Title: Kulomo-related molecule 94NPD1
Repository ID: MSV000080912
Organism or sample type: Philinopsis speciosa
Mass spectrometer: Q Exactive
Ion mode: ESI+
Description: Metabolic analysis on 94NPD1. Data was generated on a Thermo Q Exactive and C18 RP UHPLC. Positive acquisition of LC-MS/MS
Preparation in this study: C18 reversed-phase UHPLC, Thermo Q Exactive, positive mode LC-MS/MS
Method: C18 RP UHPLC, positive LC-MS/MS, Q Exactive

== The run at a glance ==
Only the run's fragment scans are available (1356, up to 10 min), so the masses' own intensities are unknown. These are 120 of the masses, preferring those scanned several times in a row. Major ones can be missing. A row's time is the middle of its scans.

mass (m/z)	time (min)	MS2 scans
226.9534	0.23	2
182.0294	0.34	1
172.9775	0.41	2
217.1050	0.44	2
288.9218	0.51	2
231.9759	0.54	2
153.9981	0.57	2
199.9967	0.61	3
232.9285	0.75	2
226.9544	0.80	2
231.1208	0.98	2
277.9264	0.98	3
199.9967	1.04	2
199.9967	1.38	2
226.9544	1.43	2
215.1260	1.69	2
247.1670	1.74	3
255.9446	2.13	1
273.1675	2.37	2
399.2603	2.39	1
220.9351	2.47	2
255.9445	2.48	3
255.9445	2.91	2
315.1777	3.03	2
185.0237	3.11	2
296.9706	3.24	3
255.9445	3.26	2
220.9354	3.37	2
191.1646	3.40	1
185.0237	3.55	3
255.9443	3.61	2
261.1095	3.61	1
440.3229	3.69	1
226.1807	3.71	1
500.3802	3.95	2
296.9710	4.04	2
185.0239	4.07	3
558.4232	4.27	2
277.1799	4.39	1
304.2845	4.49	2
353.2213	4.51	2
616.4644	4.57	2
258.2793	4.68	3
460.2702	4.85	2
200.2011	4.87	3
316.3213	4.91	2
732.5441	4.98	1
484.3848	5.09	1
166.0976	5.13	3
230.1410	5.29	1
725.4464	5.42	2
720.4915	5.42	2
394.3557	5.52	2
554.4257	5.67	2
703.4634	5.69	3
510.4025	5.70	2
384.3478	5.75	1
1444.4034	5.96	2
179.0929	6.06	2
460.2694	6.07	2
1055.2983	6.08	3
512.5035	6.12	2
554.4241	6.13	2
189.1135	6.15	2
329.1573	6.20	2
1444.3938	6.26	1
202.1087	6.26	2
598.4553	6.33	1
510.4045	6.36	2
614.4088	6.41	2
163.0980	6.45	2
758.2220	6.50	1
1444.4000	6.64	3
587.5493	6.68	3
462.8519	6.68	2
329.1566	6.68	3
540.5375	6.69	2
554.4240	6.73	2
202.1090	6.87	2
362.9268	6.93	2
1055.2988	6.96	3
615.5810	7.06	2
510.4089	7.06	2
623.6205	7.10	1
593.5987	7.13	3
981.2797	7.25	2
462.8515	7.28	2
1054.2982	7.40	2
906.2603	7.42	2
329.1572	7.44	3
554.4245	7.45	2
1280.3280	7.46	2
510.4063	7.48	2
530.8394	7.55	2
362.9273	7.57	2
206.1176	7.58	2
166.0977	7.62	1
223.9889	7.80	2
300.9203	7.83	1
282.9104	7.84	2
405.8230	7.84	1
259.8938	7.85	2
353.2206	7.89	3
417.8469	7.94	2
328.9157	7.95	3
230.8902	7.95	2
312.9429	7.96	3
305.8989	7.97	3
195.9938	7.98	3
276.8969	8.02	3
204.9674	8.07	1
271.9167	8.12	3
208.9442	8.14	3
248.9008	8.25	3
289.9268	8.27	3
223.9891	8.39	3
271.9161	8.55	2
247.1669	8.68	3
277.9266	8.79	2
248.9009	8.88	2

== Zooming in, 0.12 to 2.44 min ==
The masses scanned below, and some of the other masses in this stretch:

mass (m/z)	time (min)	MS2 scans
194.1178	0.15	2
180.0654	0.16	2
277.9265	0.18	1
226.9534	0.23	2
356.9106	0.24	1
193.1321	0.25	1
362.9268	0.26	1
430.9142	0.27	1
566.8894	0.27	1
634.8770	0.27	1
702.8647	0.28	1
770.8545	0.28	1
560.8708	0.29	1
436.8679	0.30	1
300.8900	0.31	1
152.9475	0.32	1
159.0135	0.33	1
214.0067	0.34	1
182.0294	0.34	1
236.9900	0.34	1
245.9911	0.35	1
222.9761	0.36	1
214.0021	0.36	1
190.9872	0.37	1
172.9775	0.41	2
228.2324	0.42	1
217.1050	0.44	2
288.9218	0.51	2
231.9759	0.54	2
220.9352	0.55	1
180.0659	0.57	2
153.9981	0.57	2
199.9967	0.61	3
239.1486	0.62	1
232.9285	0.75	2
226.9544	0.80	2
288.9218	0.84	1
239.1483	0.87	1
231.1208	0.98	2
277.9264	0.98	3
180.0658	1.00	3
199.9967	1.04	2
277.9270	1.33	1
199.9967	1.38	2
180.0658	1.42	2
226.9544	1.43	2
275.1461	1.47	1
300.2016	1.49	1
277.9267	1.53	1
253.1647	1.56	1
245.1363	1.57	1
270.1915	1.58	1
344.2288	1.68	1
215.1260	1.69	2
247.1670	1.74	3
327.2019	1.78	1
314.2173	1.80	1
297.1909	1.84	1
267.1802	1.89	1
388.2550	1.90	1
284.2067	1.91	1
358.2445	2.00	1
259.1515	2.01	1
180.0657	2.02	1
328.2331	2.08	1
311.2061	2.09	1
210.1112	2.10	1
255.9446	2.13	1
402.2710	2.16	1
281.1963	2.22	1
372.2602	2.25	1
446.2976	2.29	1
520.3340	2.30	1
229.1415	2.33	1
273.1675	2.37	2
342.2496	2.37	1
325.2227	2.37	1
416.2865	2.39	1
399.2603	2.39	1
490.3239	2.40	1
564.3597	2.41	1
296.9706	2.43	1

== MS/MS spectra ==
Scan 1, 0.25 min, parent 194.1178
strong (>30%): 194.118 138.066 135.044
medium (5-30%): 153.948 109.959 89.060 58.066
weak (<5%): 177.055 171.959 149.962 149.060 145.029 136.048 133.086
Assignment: Assigned product ions: 135.044 C8H7O2+, 58.066 C3H8N+. Ion formula C11H16NO2+; adduct and structure open.
Structure candidates, most likely first: (4-carboxyphenyl)methyl-trimethylazanium, C[N+](C)(C)Cc1ccc(C(=O)O)cc1 as [M]+, p=0.25 | (3-carboxyphenyl)methyl-trimethylazanium, C[N+](C)(C)Cc1cccc(C(=O)O)c1 as [M]+, p=0.19 | 1,3-Benzodioxolylbutanamine, CCC(N)Cc1ccc2c(c1)OCO2 as [M+H]+, p=0.06 | not listed, p=0.50

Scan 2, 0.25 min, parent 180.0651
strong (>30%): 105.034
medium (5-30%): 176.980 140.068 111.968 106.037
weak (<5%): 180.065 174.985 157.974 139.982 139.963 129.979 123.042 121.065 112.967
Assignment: Ion formula C9H10NO3+; adduct and structure open. Likely class: Benzene and substituted derivatives.

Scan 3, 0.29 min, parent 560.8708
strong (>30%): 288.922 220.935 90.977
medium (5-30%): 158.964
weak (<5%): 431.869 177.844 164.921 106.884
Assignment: Likely inorganic or metal-containing ion.

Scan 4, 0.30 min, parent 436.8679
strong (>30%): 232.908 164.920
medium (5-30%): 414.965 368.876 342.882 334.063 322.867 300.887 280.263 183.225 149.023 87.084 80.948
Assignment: Likely inorganic or metal-containing ion.

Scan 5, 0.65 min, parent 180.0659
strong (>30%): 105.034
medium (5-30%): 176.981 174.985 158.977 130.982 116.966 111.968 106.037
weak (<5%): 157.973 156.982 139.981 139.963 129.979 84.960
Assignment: Ion formula C9H10NO3+; adduct and structure open. Likely class: Benzene and substituted derivatives.

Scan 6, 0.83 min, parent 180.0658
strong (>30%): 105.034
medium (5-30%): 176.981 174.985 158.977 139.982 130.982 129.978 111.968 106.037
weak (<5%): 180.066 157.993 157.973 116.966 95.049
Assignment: Ion formula C9H10NO3+; adduct and structure open. Likely class: Benzene and substituted derivatives.

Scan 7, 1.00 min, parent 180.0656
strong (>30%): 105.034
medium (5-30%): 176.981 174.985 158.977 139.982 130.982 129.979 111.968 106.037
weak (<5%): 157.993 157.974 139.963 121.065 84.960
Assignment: Ion formula C9H10NO3+; adduct and structure open. Likely class: Benzene and substituted derivatives.

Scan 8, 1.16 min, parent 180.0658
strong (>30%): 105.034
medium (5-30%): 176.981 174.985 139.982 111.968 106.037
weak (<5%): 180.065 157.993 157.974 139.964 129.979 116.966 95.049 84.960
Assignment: Ion formula C9H10NO3+; adduct and structure open. Likely class: Benzene and substituted derivatives.

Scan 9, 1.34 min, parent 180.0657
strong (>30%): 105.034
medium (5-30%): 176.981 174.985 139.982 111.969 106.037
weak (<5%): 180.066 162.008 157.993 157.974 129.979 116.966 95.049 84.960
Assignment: Ion formula C9H10NO3+; adduct and structure open. Likely class: Benzene and substituted derivatives.

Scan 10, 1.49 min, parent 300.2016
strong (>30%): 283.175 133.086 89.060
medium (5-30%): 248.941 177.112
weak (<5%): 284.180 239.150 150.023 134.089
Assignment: Fragments: 283.175 C12H27O7+, 133.086 C6H13O3+, 89.060 C4H9O2+. Hexaethylene glycol, OCCOCCOCCOCCOCCOCCO; C12H26O7, [M+NH4]+. No standard was run. Likely class: Organooxygen compounds.
Structure candidates for C12H26O7 [M+NH4]+, most likely first: Hexaethylene glycol, OCCOCCOCCOCCOCCOCCO, p=0.94 | not listed, p=0.06

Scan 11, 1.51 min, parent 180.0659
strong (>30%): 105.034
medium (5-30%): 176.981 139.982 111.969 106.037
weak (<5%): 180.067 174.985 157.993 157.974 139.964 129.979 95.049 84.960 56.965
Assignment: Ion formula C9H10NO3+; adduct and structure open. Likely class: Benzene and substituted derivatives.

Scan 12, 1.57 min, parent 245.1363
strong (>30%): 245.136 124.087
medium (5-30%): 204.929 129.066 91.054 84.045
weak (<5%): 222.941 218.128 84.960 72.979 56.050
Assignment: Likely formula C10H22O5 ([M+Na]+, ion C10H22NaO5+). Another ion of the same compound would help confirm this.

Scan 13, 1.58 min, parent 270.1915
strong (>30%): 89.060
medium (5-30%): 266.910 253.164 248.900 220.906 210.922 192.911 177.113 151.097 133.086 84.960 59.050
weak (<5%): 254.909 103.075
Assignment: Fragments: 253.164 C11H25O6+, 177.113 C8H17O4+, 133.086 C6H13O3+, 89.060 C4H9O2+. Likely formula C11H24O6 ([M+NH4]+, ion C11H28NO6+). Likely class: Organooxygen compounds.
Structure candidates for C11H24O6 [M+NH4]+, most likely first: CC(CO)OCCOCCOCCOCCO (in silico), p=0.10 | CC(O)COCCOCCOCCOCCO, p=0.10 | 2,5,8,11,14-Pentaoxahexadecan-16-ol, COCCOCCOCCOCCOCCO, p=0.07 | not listed, p=0.73

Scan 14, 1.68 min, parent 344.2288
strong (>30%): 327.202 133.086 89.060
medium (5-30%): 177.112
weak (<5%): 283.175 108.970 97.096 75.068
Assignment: Assigned ions: 327.202 C14H31O8+, 177.112 C8H17O4+, 133.086 C6H13O3+, 89.060 C4H9O2+. heptaethylene glycol, OCCOCCOCCOCCOCCOCCOCCO; C14H30O8, [M+NH4]+. No standard was run. Likely class: Organooxygen compounds.
Structure candidates for C14H30O8 [M+NH4]+, most likely first: heptaethylene glycol, OCCOCCOCCOCCOCCOCCOCCO, p=0.95 | not listed, p=0.05

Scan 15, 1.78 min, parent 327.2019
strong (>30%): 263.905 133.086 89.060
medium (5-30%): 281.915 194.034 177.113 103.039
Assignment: Fragment formulas: 133.086 C6H13O3+, 89.060 C4H9O2+. heptaethylene glycol, OCCOCCOCCOCCOCCOCCOCCO; C14H30O8, [M+H]+. No standard was run. Likely class: Organooxygen compounds.
Structure candidates for C14H30O8 [M+H]+, most likely first: heptaethylene glycol, OCCOCCOCCOCCOCCOCCOCCO, p=0.94 | not listed, p=0.06

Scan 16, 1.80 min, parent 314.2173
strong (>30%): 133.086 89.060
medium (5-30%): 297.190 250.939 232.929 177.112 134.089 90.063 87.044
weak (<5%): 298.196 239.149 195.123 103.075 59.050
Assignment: Neutral losses: NH3 to 297.190. Fragment formulas: 133.086 C6H13O3+, 89.060 C4H9O2+. [M+NH4]+ of C13H28O7; best candidate, uncertain: hexaethylene glycol monomethyl ether, COCCOCCOCCOCCOCCOCCO.
Structure candidates for C13H28O7 [M+NH4]+, most likely first: hexaethylene glycol monomethyl ether, COCCOCCOCCOCCOCCOCCO, p=0.52 | OCCCOCCOCCOCCOCCOCCO, p=0.10 | not listed, p=0.38

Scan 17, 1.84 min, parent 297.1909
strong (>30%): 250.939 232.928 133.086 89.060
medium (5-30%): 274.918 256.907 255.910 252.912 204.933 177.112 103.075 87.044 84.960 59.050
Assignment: Comes out with scan 16, and together they fit one molecule, C13H28O7, as [M+NH4]+ there and [M+H]+ here. The ion is then C13H29O7+.
Structure candidates for C13H28O7 [M+H]+, most likely first: OCCCOCCOCCOCCOCCOCCO, p=0.14 | hexaethylene glycol monomethyl ether, COCCOCCOCCOCCOCCOCCO, p=0.12 | CC(CO)OCCOCCOCCOCCOCCO (in silico), p=0.08 | CC(O)COCCOCCOCCOCCOCCO, p=0.07 | not listed, p=0.59

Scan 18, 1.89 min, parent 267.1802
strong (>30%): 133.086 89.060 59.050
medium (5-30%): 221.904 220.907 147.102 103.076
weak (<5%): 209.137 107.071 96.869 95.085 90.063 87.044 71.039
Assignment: Assigned ions: 133.086 C6H13O3+, 89.060 C4H9O2+, 59.050 C3H7O+. Likely formula C12H26O6 ([M+H]+, ion C12H27O6+). Likely class: Organooxygen compounds.
Structure candidates for C12H26O6 [M+H]+, most likely first: CC(O)COCCOCCOCCOCC(C)O, p=0.08 | CC(CO)OCCOCCOCCOC(C)CO, p=0.05 | OCCCOCCOCCOCCOCCCO, p=0.05 | CC(CO)OCC(C)OCCOCCOCCO (in silico), p=0.04 | CC(O)COC(C)COCCOCCOCCO (in silico), p=0.03 | not listed, p=0.75

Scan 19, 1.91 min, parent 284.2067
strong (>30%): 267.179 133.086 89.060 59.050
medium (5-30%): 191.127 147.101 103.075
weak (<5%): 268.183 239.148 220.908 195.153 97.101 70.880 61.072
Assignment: Elutes with scan 18, and together they fit one molecule, C12H26O6, as [M+H]+ there and [M+NH4]+ here. That would make the ion C12H30NO6+.
Structure candidates for C12H26O6 [M+NH4]+, most likely first: CC(CO)OCC(C)OCCOCCOCCO (in silico), p=0.05 | CC(O)COC(C)COCCOCCOCCO (in silico), p=0.05 | COCCOCCOCCOCCOC(C)CO, p=0.03 | not listed, p=0.87

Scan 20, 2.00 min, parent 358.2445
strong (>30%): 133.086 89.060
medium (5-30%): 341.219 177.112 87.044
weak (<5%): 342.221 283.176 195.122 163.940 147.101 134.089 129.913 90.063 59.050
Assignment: Peaks explained: 341.219 C15H33O8+, 177.112 C8H17O4+, 133.086 C6H13O3+, 89.060 C4H9O2+. Likely formula C15H32O8 ([M+NH4]+, ion C15H36NO8+). Likely class: Organooxygen compounds.

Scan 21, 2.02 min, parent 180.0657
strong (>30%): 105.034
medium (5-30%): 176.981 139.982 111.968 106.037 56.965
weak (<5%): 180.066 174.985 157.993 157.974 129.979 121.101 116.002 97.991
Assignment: Ion formula C9H10NO3+; adduct and structure open. Likely class: Benzene and substituted derivatives.

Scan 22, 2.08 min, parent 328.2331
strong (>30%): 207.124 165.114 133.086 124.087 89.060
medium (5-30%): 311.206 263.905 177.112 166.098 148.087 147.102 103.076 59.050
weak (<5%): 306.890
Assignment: Neutral losses: NH3 to 311.206. [M+NH4]+ of C14H30O7; best candidate, uncertain: COCCOCCOCCOCCOCCOCCOC. Likely class: Organooxygen compounds. This scan alone may not settle the call.
Structure candidates for C14H30O7 [M+NH4]+, most likely first: COCCOCCOCCOCCOCCOCCOC, p=0.54 | not listed, p=0.46

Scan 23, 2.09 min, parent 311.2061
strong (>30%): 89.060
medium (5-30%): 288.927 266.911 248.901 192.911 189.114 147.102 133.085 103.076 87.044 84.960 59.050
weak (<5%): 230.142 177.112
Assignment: Elutes with scan 22, and the two masses fit one molecule, C14H30O7, as [M+NH4]+ there and [M+H]+ here. So this ion is probably C14H31O7+.
Structure candidates for C14H30O7 [M+H]+, most likely first: CC(O)COC(C)COCCOCCOCCOCCO (in silico), p=0.08 | CC(CO)OCC(C)OCCOCCOCCOCCO (in silico), p=0.07 | CC(O)COCCOCCOCCOCCOCC(C)O (in silico), p=0.03 | not listed, p=0.82

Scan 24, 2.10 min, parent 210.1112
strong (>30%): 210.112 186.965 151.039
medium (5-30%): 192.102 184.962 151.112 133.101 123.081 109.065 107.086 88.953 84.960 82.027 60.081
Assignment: Neutral losses: C3H9N to 151.039. Low-mass fragments fit 60.081 C3H10N+.

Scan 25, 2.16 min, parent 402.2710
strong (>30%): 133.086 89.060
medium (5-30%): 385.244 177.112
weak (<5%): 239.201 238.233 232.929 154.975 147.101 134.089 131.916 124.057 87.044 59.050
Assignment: Assigned product ions: 385.244 C17H37O9+, 133.086 C6H13O3+, 89.060 C4H9O2+. Likely formula C17H36O9 ([M+NH4]+, ion C17H40NO9+). Likely class: Organooxygen compounds.
Structure candidates for C17H36O9 [M+NH4]+, most likely first: COCCOCCOCCOCCOCCOCCOCCOCCO, p=0.23 | OCCOCCOCCOCCCOCCOCCOCCOCCO (in silico), p=0.06 | OCCOCCOCCCOCCOCCOCCOCCOCCO (in silico), p=0.03 | not listed, p=0.68

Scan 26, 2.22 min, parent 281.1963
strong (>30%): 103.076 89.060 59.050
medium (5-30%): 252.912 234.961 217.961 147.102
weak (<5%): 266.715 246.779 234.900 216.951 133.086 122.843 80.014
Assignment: Fragment formulas: 89.060 C4H9O2+, 59.050 C3H7O+. Likely formula C13H28O6 ([M+H]+, ion C13H29O6+). Likely class: Organooxygen compounds.

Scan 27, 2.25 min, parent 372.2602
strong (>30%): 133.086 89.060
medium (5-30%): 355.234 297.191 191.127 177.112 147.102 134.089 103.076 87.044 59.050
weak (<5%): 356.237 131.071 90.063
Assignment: Fragments: 133.086 C6H13O3+, 89.060 C4H9O2+. Likely formula C16H34O8 ([M+NH4]+, ion C16H38NO8+). Likely class: Organooxygen compounds.
Structure candidates for C16H34O8 [M+NH4]+, most likely first: COCCOCCOCCOCCOCCOCCOCCOC, p=0.08 | CC(O)COC(C)COCCOCCOCCOCCOCCO (in silico), p=0.06 | OCCCOCCOCCOCCOCCOCCOCCCO, p=0.04 | not listed, p=0.82

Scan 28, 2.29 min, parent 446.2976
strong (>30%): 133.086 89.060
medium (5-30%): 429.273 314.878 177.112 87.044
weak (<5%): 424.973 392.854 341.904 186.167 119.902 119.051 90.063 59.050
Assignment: Assigned product ions: 429.273 C19H41O10+, 177.112 C8H17O4+, 133.086 C6H13O3+, 89.060 C4H9O2+, 87.044 C4H7O2+. Likely formula C19H40O10 ([M+NH4]+, ion C19H44NO10+). Likely class: Organooxygen compounds.
Structure candidates for C19H40O10 [M+NH4]+, most likely first: CC(O)COCCOCCOCCOCCOCCOCCOCCOCCO, p=0.27 | CC(CO)OCCOCCOCCOCCOCCOCCOCCOCCO (in silico), p=0.09 | nonaethylene glycol monomethyl ether, COCCOCCOCCOCCOCCOCCOCCOCCOCCO, p=0.07 | OCCCOCCOCCOCCOCCOCCOCCOCCOCCO (in silico), p=0.04 | not listed, p=0.53

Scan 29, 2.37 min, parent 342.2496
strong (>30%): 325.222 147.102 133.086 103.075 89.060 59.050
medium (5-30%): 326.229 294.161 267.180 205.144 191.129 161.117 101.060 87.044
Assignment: Assigned ions: 325.222 C15H33O7+, 147.102 C7H15O3+, 133.086 C6H13O3+, 103.075 C5H11O2+, 89.060 C4H9O2+, 59.050 C3H7O+. Likely formula C15H32O7 ([M+NH4]+, ion C15H36NO7+). Likely class: Organooxygen compounds.
Structure candidates for C15H32O7 [M+NH4]+, most likely first: CCOCCOCCOCCOCCOCCOCCOC, p=0.11 | COCCOCCCOCCOCCOCCOCCOC (in silico), p=0.08 | OCCCOCCCOCCCOCCOCCOCCO (in silico), p=0.03 | not listed, p=0.78

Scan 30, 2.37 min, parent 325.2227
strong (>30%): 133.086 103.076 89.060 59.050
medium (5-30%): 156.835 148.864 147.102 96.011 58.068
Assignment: Elutes with scan 29, and together they fit one molecule, C15H32O7, as [M+NH4]+ there and [M+H]+ here. So this ion is probably C15H33O7+.
Structure candidates for C15H32O7 [M+H]+, most likely first: OCCCOCCCOCCCOCCOCCOCCO (in silico), p=0.06 | CCOCCOCCOCCOCCOCCOCCOC, p=0.05 | COCCOCCCOCCOCCOCCOCCOC (in silico), p=0.03 | not listed, p=0.86

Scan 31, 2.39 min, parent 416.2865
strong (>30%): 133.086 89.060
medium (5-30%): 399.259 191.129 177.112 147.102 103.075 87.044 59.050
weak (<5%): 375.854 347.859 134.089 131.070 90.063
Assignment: Peaks explained: 399.259 C18H39O9+, 177.112 C8H17O4+, 147.102 C7H15O3+, 133.086 C6H13O3+, 89.060 C4H9O2+, 59.050 C3H7O+. Likely formula C18H38O9 ([M+NH4]+, ion C18H42NO9+). Likely class: Organooxygen compounds.
Structure candidates for C18H38O9 [M+NH4]+, most likely first: CC(O)COC(C)COCCOCCOCCOCCOCCOCCO (in silico), p=0.13 | COCCOCCOCCOCCOCCOCCOCCOCCCO, p=0.05 | COCCOCCOCCOCCOCCOCCOCCOCCOC, p=0.05 | CC(CO)OCC(C)OCCOCCOCCOCCOCCOCCO (in silico), p=0.03 | not listed, p=0.74

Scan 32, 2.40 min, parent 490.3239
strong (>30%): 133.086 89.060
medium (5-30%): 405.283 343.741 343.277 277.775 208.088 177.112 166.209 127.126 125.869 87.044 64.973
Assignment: Peaks explained: 133.086 C6H13O3+, 89.060 C4H9O2+. Likely formula C21H44O11 ([M+NH4]+, ion C21H48NO11+). Likely class: Organooxygen compounds.

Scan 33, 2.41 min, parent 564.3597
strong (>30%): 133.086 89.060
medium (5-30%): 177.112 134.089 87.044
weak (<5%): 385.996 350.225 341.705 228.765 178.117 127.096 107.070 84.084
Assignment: Peaks explained: 177.112 C8H17O4+, 133.086 C6H13O3+, 89.060 C4H9O2+, 87.044 C4H7O2+. [M+NH4]+ of C24H50O13. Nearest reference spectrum dodecaethylene glycol, OCCOCCOCCOCCOCCOCCOCCOCCOCCOCCOCCOCCO; the fit is partial, so an isomer is as likely. Belongs to Organic oxygen compounds / Organooxygen compounds.

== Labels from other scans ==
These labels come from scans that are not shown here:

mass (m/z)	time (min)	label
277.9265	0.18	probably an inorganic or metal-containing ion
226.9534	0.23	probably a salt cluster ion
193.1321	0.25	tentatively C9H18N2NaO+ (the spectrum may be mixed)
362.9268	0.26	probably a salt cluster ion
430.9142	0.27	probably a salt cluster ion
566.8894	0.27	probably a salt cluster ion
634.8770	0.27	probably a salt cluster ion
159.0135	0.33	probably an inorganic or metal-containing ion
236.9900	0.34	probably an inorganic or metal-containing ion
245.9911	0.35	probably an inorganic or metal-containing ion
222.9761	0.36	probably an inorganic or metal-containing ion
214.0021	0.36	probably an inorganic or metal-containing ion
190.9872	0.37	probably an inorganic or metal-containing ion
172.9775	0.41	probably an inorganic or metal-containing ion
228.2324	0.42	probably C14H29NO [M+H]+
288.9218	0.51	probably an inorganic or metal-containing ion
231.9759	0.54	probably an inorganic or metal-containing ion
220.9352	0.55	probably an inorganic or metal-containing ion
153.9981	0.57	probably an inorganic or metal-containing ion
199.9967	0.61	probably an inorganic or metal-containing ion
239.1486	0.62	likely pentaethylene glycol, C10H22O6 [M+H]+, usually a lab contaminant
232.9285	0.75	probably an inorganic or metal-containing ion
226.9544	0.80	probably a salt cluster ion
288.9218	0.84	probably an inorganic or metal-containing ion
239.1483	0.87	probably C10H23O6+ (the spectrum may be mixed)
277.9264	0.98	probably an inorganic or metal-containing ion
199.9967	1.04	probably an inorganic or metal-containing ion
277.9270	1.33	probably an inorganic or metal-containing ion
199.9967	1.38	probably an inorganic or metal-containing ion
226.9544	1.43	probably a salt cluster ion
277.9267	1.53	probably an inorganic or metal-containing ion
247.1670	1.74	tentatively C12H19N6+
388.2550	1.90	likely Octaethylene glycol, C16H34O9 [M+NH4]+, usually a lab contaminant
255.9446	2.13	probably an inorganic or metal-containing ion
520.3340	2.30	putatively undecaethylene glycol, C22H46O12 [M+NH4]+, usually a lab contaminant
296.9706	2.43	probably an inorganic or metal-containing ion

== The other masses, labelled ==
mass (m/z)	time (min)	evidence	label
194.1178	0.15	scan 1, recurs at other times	C11H16NO2+ (perhaps background, or a peak's tail)
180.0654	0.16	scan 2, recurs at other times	C9H10NO3+ (perhaps background, or a peak's tail)
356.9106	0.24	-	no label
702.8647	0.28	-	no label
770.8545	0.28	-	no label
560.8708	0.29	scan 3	probably an inorganic or metal-containing ion
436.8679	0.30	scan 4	probably an inorganic or metal-containing ion
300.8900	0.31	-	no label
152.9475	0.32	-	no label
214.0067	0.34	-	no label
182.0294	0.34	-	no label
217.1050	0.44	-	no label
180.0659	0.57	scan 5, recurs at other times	C9H10NO3+ (perhaps background, or a peak's tail)
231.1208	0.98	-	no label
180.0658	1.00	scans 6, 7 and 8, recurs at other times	C9H10NO3+ (perhaps background, or a peak's tail)
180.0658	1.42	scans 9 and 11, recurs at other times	C9H10NO3+ (perhaps background, or a peak's tail)
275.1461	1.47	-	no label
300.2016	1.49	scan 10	Hexaethylene glycol, C12H26O7 [M+NH4]+, usually a lab contaminant
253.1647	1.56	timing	probably [M+H]+ of the molecule that gives 270.1915 (C11H24O6), in a PEG-type series, so probably a contaminant
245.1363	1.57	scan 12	probably C10H22O5 [M+Na]+
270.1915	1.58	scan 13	probably C11H24O6 [M+NH4]+, in a PEG-type series, so probably a contaminant
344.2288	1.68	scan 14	heptaethylene glycol, C14H30O8 [M+NH4]+, usually a lab contaminant
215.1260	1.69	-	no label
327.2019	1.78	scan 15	heptaethylene glycol, C14H30O8 [M+H]+, usually a lab contaminant
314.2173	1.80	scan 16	tentatively hexaethylene glycol monomethyl ether, C13H28O7 [M+NH4]+, usually a lab contaminant
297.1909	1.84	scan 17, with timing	probably [M+H]+ of the molecule that gives 314.2173 (tentatively hexaethylene glycol monomethyl ether), usually a lab contaminant
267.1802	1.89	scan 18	probably C12H26O6 [M+H]+, in a PEG-type series, so probably a contaminant
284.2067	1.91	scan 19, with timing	probably [M+NH4]+ of the molecule that gives 267.1802 (C12H26O6), in a PEG-type series, so probably a contaminant
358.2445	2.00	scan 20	probably C15H32O8 [M+NH4]+, in a PEG-type series, so probably a contaminant
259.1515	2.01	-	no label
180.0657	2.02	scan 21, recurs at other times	C9H10NO3+ (perhaps background, or a peak's tail)
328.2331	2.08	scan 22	tentatively COCCOCCOCCOCCOCCOCCOC, C14H30O7 [M+NH4]+, usually a lab contaminant
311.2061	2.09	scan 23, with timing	probably [M+H]+ of the molecule that gives 328.2331 (tentatively COCCOCCOCCOCCOCCOCCOC), usually a lab contaminant
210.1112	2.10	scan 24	no label
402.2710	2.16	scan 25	probably C17H36O9 [M+NH4]+, in a PEG-type series, so probably a contaminant
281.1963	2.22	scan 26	probably C13H28O6 [M+H]+
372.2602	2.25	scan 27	probably C16H34O8 [M+NH4]+, in a PEG-type series, so probably a contaminant
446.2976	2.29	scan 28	probably C19H40O10 [M+NH4]+, in a PEG-type series, so probably a contaminant
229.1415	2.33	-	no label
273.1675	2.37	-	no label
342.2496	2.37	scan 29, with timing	probably [M+NH4]+ of the molecule that gives 325.2227 (C15H32O7)
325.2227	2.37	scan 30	probably C15H32O7 [M+H]+
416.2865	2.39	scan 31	probably C18H38O9 [M+NH4]+, in a PEG-type series, so probably a contaminant
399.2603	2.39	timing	probably [M+H]+ of the molecule that gives 416.2865 (C18H38O9), in a PEG-type series, so probably a contaminant
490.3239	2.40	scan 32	probably C21H44O11 [M+NH4]+, in a PEG-type series, so probably a contaminant
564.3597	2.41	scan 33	tentatively dodecaethylene glycol or an isomer, C24H50O13 [M+NH4]+, usually a lab contaminant

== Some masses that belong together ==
- At 1.58 min, 2 masses probably come from one molecule, C11H24O6, in a PEG-type series, so probably a contaminant: 270.1915 [M+NH4]+ and 253.1647 [M+H]+.
- At 1.80 min, 2 masses probably come from one molecule, tentatively hexaethylene glycol monomethyl ether (C13H28O7), usually a lab contaminant: 314.2173 [M+NH4]+ and 297.1909 [M+H]+.
- At 1.89 min, 2 masses probably come from one molecule, C12H26O6, in a PEG-type series, so probably a contaminant: 267.1802 [M+H]+ and 284.2067 [M+NH4]+.
- At 2.08 min, 2 masses probably come from one molecule, tentatively COCCOCCOCCOCCOCCOCCOC (C14H30O7), usually a lab contaminant: 328.2331 [M+NH4]+ and 311.2061 [M+H]+.
- At 2.37 min, 2 masses probably come from one molecule, C15H32O7: 325.2227 [M+H]+ and 342.2496 [M+NH4]+.
- At 2.39 min, 2 masses probably come from one molecule, C18H38O9, in a PEG-type series, so probably a contaminant: 416.2865 [M+NH4]+ and 399.2603 [M+H]+.